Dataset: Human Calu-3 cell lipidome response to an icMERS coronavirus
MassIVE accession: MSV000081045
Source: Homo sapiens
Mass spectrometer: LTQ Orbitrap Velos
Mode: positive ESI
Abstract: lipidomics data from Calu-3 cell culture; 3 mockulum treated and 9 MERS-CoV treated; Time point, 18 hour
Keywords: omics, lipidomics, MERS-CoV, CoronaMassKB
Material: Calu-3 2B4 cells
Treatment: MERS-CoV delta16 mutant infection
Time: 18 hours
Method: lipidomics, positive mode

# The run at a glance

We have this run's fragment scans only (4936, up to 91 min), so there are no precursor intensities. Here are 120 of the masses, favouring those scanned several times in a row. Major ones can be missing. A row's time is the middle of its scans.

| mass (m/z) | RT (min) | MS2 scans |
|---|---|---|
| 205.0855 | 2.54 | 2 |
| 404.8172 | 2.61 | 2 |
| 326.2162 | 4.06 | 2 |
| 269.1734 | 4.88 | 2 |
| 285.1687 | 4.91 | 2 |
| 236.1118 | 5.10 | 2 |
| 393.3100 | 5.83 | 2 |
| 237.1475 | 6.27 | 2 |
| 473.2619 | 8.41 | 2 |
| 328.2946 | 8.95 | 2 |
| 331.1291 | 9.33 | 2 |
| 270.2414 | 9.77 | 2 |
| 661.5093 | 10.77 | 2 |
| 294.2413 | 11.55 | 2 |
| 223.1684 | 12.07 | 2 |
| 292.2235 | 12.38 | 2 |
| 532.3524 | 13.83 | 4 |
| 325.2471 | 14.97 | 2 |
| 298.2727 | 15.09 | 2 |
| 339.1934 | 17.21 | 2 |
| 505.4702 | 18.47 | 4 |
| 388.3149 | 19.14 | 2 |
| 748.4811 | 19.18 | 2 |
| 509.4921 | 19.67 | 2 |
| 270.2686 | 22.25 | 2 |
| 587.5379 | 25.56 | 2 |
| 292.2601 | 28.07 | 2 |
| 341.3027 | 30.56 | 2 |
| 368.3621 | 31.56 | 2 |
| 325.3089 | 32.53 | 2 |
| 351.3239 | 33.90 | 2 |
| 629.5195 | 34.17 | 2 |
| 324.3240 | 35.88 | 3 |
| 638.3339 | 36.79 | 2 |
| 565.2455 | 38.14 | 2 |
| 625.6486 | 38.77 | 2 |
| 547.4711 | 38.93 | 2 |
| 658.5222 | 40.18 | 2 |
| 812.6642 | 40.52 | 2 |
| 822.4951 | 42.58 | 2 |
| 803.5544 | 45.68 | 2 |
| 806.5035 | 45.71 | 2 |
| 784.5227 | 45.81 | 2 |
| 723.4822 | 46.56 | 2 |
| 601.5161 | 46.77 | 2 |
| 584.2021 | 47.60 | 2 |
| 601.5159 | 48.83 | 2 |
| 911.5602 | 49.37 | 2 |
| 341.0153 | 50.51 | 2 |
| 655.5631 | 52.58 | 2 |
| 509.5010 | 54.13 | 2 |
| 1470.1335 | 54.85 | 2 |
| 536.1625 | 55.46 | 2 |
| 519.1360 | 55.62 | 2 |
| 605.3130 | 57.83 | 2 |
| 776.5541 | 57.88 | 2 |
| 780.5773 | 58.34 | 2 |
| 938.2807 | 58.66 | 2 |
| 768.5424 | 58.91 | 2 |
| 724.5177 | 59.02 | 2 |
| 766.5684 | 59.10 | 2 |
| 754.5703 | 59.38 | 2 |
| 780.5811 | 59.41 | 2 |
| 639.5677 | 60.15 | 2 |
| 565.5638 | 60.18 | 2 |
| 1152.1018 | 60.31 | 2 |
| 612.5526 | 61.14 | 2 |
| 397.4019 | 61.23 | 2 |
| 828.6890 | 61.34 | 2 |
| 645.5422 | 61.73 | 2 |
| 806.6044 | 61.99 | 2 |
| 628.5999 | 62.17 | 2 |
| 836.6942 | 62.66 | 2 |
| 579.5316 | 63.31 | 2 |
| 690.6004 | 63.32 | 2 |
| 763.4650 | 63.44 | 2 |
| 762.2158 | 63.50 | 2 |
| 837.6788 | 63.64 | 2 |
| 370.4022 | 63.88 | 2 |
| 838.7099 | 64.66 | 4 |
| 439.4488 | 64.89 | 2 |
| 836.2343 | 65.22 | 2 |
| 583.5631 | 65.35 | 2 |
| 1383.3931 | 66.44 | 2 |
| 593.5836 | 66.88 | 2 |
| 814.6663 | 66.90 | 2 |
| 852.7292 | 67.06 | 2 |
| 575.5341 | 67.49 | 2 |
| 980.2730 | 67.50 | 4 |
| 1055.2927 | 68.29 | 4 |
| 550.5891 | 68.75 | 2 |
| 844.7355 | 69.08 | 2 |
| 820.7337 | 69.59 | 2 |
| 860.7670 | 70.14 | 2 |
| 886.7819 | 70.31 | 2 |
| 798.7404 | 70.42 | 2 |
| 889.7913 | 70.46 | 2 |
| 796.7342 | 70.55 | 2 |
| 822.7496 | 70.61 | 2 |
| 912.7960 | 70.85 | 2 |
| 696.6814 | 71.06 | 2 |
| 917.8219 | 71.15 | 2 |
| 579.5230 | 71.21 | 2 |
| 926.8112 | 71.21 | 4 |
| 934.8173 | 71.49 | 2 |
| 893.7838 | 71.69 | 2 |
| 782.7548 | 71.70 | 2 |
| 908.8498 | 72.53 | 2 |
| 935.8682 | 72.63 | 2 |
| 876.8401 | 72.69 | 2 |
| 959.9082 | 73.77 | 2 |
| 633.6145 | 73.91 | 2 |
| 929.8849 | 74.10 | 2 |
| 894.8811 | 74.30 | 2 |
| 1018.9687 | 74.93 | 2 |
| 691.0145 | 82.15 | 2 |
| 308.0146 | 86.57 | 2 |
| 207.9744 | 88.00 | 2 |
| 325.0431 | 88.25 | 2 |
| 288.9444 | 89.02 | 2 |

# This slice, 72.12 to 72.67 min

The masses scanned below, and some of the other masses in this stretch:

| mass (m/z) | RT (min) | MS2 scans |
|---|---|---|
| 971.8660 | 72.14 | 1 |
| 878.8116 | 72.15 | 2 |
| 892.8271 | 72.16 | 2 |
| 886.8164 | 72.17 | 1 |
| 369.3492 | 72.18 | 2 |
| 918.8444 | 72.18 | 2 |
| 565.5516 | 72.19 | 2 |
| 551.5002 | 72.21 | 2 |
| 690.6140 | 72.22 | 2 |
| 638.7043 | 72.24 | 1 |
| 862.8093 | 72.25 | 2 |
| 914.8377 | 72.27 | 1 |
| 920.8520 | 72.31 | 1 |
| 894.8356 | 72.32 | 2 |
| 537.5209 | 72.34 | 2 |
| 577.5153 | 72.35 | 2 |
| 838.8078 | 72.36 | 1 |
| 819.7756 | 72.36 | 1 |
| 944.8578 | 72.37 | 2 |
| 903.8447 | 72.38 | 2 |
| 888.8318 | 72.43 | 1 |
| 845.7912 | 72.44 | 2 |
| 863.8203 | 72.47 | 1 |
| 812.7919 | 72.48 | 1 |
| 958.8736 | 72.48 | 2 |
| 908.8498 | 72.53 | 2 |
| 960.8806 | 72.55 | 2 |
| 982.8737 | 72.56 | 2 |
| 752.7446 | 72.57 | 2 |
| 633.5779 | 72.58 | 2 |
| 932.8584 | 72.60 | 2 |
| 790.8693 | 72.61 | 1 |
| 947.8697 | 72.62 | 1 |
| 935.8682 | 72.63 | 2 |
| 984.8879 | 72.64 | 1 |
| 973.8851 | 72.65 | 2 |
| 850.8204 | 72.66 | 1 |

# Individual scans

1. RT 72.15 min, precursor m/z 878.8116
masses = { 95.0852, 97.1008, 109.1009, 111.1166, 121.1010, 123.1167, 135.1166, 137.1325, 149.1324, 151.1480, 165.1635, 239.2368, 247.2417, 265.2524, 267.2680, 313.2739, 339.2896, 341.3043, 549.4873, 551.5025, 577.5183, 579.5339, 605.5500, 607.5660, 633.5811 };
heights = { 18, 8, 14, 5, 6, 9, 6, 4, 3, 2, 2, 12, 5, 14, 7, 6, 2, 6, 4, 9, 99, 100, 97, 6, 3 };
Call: Level 3: TG 52:1 | C55H104O6 | [M+NH4]+.
Peak assignments:
- 95.0852: C7H11+
- 97.1008: C7H13+
- 109.1009: C8H13+
- 111.1166: C8H15+
- 121.1010: C9H13+
- 123.1167: C9H15+
- 135.1166: C10H15+
- 239.2368: C16H31O+
- 247.2417: C18H31+
- 265.2524: C18H33O+
- 267.2680: C18H35O+
- 313.2739: C19H37O3+
- 341.3043: C21H41O3+
- 549.4873: C35H65O4+
- 551.5025: C35H67O4+
- 577.5183: C37H69O4+
- 579.5339: C37H71O4+
- 605.5500: C39H73O4+
- 607.5660: C39H75O4+

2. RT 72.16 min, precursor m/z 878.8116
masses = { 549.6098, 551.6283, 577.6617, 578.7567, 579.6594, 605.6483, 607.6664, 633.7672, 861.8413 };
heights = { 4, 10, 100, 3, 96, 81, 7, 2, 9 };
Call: Ion formula probably C55H108NO6+. A better scan would help confirm this.
Peak assignments:
- 577.6617: C41H85+

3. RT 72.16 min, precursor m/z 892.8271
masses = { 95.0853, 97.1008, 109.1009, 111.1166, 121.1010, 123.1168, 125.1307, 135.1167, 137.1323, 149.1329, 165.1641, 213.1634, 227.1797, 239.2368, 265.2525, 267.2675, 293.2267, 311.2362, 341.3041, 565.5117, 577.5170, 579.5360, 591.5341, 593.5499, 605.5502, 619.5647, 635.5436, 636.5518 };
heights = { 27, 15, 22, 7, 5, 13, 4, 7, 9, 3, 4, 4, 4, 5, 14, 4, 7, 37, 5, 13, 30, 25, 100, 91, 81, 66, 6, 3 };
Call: Lipid: TG 53:1 (C56H106O6, [M+NH4]+).
Peak assignments:
- 95.0853: C7H11+
- 97.1008: C7H13+
- 109.1009: C8H13+
- 111.1166: C8H15+
- 121.1010: C9H13+
- 123.1168: C9H15+
- 135.1167: C10H15+
- 137.1323: C10H17+
- 165.1641: C12H21+
- 213.1634: C16H21+
- 239.2368: C16H31O+
- 265.2525: C18H33O+
- 267.2675: C18H35O+
- 293.2267: C22H29+
- 311.2362: C22H31O+
- 341.3041: C21H41O3+
- 577.5170: C37H69O4+
- 579.5360: C37H71O4+
- 591.5341: C38H71O4+
- 593.5499: C38H73O4+
- 605.5502: C39H73O4+
- 619.5647: C40H75O4+

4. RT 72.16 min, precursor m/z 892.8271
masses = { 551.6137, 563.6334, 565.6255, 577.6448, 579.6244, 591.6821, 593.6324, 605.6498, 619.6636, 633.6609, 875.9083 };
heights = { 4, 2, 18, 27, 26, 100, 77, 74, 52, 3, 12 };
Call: Ion formula probably C56H110NO6+.

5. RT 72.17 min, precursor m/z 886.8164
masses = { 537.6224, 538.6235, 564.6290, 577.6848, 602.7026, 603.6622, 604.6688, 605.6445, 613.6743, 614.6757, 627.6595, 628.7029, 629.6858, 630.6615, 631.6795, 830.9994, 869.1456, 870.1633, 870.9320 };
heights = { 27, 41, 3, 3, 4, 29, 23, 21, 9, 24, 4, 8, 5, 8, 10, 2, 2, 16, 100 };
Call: Ion formula probably C57H108NO5+. A better scan would help confirm this.

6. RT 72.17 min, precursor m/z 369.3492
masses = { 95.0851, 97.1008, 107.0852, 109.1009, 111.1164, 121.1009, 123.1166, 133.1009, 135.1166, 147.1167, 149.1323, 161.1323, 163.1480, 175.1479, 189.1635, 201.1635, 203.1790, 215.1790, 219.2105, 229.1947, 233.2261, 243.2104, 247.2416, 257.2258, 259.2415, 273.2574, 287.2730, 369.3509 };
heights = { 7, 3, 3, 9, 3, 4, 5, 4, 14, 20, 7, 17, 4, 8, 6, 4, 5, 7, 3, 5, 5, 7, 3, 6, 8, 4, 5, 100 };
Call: Composition C27H45+; not identified further. Likely class: Steroids and steroid derivatives.
Peak assignments:
- 95.0851: C7H11+
- 97.1008: C7H13+
- 107.0852: C8H11+
- 109.1009: C8H13+
- 111.1164: C8H15+
- 121.1009: C9H13+
- 123.1166: C9H15+
- 133.1009: C10H13+
- 135.1166: C10H15+
- 147.1167: C11H15+
- 149.1323: C11H17+
- 161.1323: C12H17+
- 163.1480: C12H19+
- 175.1479: C13H19+ (C14H26 lost)
- 189.1635: C14H21+ (C13H24 lost)
- 201.1635: C15H21+ (C12H24 lost)
- 203.1790: C15H23+ (C12H22 lost)
- 215.1790: C16H23+ (C11H22 lost)
- 219.2105: C16H27+ (C11H18 lost)
- 229.1947: C17H25+ (C10H20 lost)
- 233.2261: C17H29+ (C10H16 lost)
- 243.2104: C18H27+ (C9H18 lost)
- 247.2416: C18H31+ (C9H14 lost)
- 257.2258: C19H29+ (C8H16 lost)
- 259.2415: C19H31+ (C8H14 lost)
- 273.2574: C20H33+ (C7H12 lost)
- 287.2730: C21H35+ (C6H10 lost)
- 369.3509: C27H45+ precursor

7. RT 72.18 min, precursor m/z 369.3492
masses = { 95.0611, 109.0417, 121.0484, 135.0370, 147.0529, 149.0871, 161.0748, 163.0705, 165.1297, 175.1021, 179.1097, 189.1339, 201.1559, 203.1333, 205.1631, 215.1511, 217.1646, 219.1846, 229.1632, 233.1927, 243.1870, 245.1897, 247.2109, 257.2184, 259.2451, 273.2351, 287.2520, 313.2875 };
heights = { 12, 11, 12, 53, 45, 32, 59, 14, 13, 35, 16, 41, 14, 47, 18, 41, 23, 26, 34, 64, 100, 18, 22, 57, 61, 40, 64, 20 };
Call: Composition C27H45+; not identified further. A better scan would help confirm this. Some main peaks are unassigned, so the spectrum may be mixed.

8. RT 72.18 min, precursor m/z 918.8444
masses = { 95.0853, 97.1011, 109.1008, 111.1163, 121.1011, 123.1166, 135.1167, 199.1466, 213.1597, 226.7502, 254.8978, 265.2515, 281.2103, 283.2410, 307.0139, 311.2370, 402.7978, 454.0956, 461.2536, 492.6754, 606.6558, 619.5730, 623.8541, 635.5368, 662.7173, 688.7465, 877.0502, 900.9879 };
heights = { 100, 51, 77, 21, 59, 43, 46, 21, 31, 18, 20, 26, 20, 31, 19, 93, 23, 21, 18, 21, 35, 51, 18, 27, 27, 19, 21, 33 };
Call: Composition C58H112NO6+; not identified further. Likely class: Glycerolipids.
Peak assignments:
- 95.0853: C7H11+
- 97.1011: C7H13+
- 109.1008: C8H13+
- 111.1163: C8H15+
- 121.1011: C9H13+
- 123.1166: C9H15+
- 135.1167: C10H15+
- 265.2515: C18H33O+
- 281.2103: C17H29O3+
- 283.2410: C21H31+
- 311.2370: C22H31O+
- 606.6558: C41H84NO+
- 662.7173: C45H92NO+

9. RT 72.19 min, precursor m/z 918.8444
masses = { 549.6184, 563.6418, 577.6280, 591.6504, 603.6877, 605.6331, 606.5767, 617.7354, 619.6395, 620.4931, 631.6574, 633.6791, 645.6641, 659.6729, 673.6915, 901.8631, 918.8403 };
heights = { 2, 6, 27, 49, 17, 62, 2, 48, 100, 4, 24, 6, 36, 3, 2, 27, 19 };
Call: Ion formula probably C58H112NO6+.

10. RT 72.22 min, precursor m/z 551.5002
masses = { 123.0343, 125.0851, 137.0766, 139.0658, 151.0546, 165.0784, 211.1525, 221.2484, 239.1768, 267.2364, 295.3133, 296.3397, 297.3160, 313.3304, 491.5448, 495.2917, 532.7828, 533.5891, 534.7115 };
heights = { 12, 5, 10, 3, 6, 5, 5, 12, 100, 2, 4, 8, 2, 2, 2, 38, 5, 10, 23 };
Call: Composition C35H67O4+; not identified further. A better scan would help confirm this.

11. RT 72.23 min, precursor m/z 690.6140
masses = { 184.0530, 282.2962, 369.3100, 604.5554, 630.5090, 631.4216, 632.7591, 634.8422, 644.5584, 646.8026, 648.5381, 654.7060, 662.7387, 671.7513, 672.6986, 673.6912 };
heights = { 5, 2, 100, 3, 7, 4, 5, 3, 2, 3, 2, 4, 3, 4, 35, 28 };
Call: Ion formula probably C47H80NO2+. A better scan would help confirm this. Some main peaks are unassigned, so the spectrum may be mixed.

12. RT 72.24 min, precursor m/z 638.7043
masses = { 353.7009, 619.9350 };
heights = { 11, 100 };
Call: Likely inorganic or metal-containing ion.

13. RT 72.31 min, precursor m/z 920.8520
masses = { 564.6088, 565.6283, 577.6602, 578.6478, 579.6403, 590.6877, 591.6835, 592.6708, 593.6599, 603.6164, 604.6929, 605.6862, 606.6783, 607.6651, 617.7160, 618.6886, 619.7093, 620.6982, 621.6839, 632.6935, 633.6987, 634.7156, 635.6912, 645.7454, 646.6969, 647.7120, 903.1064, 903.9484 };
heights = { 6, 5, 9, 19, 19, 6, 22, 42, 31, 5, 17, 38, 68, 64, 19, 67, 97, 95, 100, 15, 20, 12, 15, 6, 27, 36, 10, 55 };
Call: Composition C58H112NO6+; not identified further. What was isolated is the M+2 isotope of that ion.

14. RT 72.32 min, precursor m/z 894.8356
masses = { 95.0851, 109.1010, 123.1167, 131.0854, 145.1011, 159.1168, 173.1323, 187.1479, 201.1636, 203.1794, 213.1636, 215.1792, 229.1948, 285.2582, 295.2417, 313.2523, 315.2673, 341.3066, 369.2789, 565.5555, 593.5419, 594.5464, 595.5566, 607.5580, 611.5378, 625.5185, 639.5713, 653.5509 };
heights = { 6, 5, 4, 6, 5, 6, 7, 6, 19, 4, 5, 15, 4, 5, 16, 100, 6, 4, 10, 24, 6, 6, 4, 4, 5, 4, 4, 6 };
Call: Ion formula probably C56H110NO6+.

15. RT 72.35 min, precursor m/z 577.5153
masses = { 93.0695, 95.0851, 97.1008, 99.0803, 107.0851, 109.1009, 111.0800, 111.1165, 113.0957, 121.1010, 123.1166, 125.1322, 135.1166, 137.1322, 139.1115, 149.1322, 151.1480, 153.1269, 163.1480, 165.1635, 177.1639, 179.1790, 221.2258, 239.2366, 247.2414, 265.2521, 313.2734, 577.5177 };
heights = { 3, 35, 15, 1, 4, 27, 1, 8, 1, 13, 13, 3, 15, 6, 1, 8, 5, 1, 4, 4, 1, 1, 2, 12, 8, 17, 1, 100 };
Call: Composition C37H69O4+; not identified further. Likely class: Glycerolipids.
Peak assignments:
- 93.0695: C7H9+
- 95.0851: C7H11+
- 97.1008: C7H13+
- 99.0803: C6H11O+
- 107.0851: C8H11+
- 109.1009: C8H13+
- 111.1165: C8H15+
- 121.1010: C9H13+
- 123.1166: C9H15+
- 125.1322: C9H17+
- 135.1166: C10H15+
- 137.1322: C10H17+
- 149.1322: C11H17+
- 151.1480: C11H19+
- 153.1269: C10H17O+
- 163.1480: C12H19+
- 165.1635: C12H21+
- 177.1639: C13H21+
- 221.2258: C16H29+
- 239.2366: C16H31O+
- 247.2414: C18H31+
- 265.2521: C18H33O+
- 577.5177: C37H69O4+ precursor

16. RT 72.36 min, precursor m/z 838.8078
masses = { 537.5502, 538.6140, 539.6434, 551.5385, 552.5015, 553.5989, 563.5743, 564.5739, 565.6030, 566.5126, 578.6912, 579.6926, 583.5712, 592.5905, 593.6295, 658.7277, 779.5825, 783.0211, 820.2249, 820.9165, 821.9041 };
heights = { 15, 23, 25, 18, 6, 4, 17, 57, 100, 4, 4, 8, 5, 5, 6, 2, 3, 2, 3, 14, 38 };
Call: Ion formula probably C53H106NO5+. What was isolated is the M+2 isotope of that ion.

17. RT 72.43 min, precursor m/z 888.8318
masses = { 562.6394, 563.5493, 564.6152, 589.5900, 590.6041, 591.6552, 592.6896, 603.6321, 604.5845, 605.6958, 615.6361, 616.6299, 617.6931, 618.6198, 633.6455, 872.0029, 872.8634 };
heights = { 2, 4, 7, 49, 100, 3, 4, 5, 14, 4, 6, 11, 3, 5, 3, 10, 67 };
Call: Ion formula probably C57H110NO5+. A better scan would help confirm this.

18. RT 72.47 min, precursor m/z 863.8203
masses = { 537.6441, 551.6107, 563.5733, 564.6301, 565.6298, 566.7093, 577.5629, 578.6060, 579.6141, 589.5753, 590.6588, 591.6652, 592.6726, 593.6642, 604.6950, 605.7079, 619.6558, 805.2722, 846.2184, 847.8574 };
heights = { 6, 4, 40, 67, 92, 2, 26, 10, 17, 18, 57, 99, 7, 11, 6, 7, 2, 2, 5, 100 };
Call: Ion formula probably C55H108NO5+. What was isolated is the M+1 isotope of that ion.

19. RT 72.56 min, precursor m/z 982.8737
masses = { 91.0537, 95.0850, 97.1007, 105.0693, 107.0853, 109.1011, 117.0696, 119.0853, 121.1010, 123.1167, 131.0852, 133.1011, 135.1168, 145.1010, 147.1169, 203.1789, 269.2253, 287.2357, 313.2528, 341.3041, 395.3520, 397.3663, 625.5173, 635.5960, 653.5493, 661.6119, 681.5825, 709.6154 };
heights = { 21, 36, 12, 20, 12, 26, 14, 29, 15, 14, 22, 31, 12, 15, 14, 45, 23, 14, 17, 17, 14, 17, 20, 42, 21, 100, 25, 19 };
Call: [M+NH4]+ of TG 60:5, C63H112O6 (rule-based lipid annotation).
Peak assignments:
- 91.0537: C7H7+
- 95.0850: C7H11+
- 97.1007: C7H13+
- 105.0693: C8H9+
- 107.0853: C8H11+
- 109.1011: C8H13+
- 117.0696: C9H9+
- 119.0853: C9H11+
- 121.1010: C9H13+
- 123.1167: C9H15+
- 131.0852: C10H11+
- 133.1011: C10H13+
- 135.1168: C10H15+
- 145.1010: C11H13+
- 147.1169: C11H15+
- 203.1789: C15H23+
- 269.2253: C20H29+
- 287.2357: C20H31O+
- 313.2528: C22H33O+
- 341.3041: C21H41O3+
- 395.3520: C25H47O3+
- 397.3663: C25H49O3+
- 625.5173: C41H69O4+
- 635.5960: C41H79O4+
- 653.5493: C43H73O4+
- 661.6119: C43H81O4+
- 681.5825: C45H77O4+
- 709.6154: C47H81O4+

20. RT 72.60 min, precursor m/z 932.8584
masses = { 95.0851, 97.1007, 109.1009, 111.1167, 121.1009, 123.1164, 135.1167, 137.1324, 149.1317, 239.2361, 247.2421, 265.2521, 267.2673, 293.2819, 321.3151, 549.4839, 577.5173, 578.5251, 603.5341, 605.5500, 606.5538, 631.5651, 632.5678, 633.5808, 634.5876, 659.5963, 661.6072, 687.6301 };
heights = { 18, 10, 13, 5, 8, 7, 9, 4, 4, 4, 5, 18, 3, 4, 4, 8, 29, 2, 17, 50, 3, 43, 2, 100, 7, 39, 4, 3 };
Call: [M+NH4]+ of TG 56:2, C59H110O6 (rule-based lipid annotation). Only the total of carbons and double bonds is known.
Peak assignments:
- 95.0851: C7H11+
- 97.1007: C7H13+
- 109.1009: C8H13+
- 111.1167: C8H15+
- 121.1009: C9H13+
- 123.1164: C9H15+
- 135.1167: C10H15+
- 137.1324: C10H17+
- 149.1317: C11H17+
- 239.2361: C16H31O+
- 247.2421: C18H31+
- 265.2521: C18H33O+
- 321.3151: C22H41O+
- 577.5173: C37H69O4+
- 603.5341: C39H71O4+
- 605.5500: C39H73O4+
- 631.5651: C41H75O4+
- 633.5808: C41H77O4+
- 659.5963: C43H79O4+

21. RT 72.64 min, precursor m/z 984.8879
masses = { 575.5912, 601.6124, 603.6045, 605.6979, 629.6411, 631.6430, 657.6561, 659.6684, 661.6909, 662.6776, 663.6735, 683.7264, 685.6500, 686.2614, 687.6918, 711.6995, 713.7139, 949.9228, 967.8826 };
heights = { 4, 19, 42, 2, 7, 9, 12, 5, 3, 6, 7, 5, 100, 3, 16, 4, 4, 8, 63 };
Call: Ion formula probably C63H118NO6+.
Peak assignments:
- 603.6045: C41H79O2+
- 657.6561: C45H85O2+
- 659.6684: C45H87O2+
- 662.6776: C44H88NO2+
- 685.6500: C46H85O3+
- 711.6995: C49H91O2+
- 713.7139: C49H93O2+

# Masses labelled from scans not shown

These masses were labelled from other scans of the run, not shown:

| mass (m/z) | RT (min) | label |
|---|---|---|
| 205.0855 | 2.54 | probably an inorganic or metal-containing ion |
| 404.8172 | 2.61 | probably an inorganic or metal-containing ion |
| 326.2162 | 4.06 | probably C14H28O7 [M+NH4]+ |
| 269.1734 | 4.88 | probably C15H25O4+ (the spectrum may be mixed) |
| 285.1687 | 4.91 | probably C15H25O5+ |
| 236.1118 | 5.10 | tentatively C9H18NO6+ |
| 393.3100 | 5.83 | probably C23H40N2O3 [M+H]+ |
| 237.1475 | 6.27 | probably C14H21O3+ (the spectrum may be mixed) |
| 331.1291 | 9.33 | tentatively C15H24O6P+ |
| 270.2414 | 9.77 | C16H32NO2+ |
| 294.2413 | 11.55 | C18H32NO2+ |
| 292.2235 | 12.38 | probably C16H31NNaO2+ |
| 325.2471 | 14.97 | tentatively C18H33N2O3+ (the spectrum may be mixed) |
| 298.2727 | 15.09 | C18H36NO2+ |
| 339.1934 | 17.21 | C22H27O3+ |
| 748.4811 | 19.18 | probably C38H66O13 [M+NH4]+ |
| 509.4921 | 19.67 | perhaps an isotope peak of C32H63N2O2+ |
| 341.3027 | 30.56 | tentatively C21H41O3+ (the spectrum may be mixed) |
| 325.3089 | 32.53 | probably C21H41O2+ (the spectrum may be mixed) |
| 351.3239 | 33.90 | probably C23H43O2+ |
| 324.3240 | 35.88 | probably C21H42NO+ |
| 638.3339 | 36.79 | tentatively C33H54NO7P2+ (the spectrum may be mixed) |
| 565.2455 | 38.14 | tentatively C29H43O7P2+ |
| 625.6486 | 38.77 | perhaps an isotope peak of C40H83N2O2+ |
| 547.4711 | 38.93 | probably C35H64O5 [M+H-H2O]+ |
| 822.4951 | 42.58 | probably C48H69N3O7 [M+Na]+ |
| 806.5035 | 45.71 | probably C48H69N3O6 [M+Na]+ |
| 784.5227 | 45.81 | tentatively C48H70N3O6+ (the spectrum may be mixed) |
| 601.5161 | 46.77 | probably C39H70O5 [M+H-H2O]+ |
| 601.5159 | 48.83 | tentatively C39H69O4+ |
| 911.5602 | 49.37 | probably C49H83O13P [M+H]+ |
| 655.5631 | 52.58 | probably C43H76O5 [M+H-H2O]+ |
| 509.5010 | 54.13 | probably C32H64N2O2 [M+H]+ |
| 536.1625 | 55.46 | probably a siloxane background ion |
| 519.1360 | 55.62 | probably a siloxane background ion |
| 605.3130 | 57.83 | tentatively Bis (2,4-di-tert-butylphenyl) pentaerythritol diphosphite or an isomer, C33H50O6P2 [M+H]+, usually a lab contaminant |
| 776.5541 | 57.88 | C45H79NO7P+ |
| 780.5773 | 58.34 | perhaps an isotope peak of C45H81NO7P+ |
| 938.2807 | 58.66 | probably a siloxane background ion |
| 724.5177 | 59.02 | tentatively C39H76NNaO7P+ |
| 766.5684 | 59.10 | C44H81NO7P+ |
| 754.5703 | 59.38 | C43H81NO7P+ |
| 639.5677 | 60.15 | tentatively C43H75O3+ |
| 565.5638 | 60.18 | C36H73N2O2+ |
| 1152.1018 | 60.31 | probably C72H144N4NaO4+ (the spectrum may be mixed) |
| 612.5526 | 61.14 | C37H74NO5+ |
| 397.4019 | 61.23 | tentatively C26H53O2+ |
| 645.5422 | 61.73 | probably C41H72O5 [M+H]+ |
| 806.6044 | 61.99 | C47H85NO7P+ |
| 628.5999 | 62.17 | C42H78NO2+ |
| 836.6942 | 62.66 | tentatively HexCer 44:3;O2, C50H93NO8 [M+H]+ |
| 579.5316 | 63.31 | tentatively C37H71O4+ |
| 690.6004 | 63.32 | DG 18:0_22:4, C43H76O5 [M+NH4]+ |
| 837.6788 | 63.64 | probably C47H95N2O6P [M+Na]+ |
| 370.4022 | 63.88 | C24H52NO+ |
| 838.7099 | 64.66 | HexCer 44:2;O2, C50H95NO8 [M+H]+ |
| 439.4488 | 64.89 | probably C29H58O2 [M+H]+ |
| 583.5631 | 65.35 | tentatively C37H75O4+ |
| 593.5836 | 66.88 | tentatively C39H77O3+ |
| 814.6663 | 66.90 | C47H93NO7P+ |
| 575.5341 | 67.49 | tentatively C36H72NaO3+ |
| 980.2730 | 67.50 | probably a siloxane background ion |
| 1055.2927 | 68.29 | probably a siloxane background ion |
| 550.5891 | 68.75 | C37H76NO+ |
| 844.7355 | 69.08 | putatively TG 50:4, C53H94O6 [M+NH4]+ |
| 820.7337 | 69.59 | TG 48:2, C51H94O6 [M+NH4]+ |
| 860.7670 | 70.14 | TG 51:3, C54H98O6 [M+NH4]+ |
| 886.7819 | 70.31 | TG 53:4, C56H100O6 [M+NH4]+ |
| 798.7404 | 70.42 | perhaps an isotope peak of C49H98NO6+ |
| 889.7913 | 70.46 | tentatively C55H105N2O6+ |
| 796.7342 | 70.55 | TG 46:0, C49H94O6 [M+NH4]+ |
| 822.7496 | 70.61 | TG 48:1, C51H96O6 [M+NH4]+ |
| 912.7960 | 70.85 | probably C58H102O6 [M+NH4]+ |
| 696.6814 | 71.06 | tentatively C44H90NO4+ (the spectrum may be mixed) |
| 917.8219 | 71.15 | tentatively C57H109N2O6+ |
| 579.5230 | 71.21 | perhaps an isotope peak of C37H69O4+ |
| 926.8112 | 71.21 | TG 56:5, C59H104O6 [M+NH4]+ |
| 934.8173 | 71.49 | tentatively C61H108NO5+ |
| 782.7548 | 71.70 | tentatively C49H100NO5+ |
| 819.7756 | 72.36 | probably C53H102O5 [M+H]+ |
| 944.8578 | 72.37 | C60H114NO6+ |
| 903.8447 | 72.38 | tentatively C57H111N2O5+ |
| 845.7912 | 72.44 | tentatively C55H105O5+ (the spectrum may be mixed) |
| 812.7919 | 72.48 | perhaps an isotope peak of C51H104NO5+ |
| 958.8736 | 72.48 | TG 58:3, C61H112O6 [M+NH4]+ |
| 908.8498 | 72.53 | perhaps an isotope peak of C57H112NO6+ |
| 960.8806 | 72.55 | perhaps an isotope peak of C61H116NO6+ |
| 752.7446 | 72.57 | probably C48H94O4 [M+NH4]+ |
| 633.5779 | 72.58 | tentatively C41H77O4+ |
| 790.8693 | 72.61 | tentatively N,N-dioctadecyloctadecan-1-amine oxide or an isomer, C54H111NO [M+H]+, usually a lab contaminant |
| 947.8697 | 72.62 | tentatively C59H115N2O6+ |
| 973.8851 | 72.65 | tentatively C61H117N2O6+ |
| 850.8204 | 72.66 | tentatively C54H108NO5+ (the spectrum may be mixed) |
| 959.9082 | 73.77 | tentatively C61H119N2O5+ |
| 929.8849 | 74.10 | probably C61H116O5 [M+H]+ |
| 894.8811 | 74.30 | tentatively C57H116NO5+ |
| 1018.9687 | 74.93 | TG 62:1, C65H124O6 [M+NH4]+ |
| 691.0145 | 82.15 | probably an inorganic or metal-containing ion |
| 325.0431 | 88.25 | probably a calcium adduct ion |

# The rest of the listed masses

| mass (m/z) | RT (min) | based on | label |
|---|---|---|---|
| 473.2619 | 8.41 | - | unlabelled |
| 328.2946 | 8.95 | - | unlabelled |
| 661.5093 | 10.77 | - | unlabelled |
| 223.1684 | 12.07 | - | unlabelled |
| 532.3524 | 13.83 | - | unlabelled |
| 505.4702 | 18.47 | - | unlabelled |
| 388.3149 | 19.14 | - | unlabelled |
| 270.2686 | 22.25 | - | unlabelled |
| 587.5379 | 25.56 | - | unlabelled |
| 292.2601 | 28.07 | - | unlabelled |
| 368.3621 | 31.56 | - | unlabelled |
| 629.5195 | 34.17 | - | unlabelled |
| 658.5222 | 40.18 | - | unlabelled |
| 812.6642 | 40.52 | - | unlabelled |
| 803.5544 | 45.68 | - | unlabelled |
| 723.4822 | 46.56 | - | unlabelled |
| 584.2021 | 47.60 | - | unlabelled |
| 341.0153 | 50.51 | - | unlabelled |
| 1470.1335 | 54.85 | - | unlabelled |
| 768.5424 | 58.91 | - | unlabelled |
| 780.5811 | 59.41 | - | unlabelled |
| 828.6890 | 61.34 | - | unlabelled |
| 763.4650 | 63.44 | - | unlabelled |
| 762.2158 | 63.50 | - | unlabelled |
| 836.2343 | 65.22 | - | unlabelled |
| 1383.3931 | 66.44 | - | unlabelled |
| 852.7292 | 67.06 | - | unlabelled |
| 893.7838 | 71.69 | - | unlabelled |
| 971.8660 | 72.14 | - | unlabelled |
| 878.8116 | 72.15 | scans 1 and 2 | TG 52:1, C55H104O6 [M+NH4]+ |
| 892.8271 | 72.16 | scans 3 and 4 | TG 53:1, C56H106O6 [M+NH4]+ |
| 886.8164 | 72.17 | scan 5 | tentatively C57H108NO5+ |
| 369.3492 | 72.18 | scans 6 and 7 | C27H45+ |
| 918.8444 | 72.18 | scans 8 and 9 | C58H112NO6+ |
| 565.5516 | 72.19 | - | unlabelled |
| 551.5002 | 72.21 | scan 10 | probably C35H67O4+ |
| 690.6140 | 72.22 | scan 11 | tentatively C47H80NO2+ (the spectrum may be mixed) |
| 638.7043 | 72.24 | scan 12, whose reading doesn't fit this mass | unlabelled |
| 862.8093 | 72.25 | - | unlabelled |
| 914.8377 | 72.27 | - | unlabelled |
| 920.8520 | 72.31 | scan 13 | perhaps an isotope peak of C58H112NO6+ |
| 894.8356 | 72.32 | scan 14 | perhaps an isotope peak of C56H110NO6+ |
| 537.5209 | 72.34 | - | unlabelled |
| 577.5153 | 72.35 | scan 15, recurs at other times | C37H69O4+ (perhaps background, or a peak's tail) |
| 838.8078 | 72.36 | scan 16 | perhaps an isotope peak of C53H106NO5+ |
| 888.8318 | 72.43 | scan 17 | tentatively C57H110NO5+ |
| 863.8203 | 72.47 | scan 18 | perhaps an isotope peak of C55H108NO5+ |
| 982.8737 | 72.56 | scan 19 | TG 60:5, C63H112O6 [M+NH4]+ |
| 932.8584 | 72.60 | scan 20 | TG 56:2, C59H110O6 [M+NH4]+ |
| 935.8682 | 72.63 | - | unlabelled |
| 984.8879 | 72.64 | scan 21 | tentatively C63H118NO6+ |
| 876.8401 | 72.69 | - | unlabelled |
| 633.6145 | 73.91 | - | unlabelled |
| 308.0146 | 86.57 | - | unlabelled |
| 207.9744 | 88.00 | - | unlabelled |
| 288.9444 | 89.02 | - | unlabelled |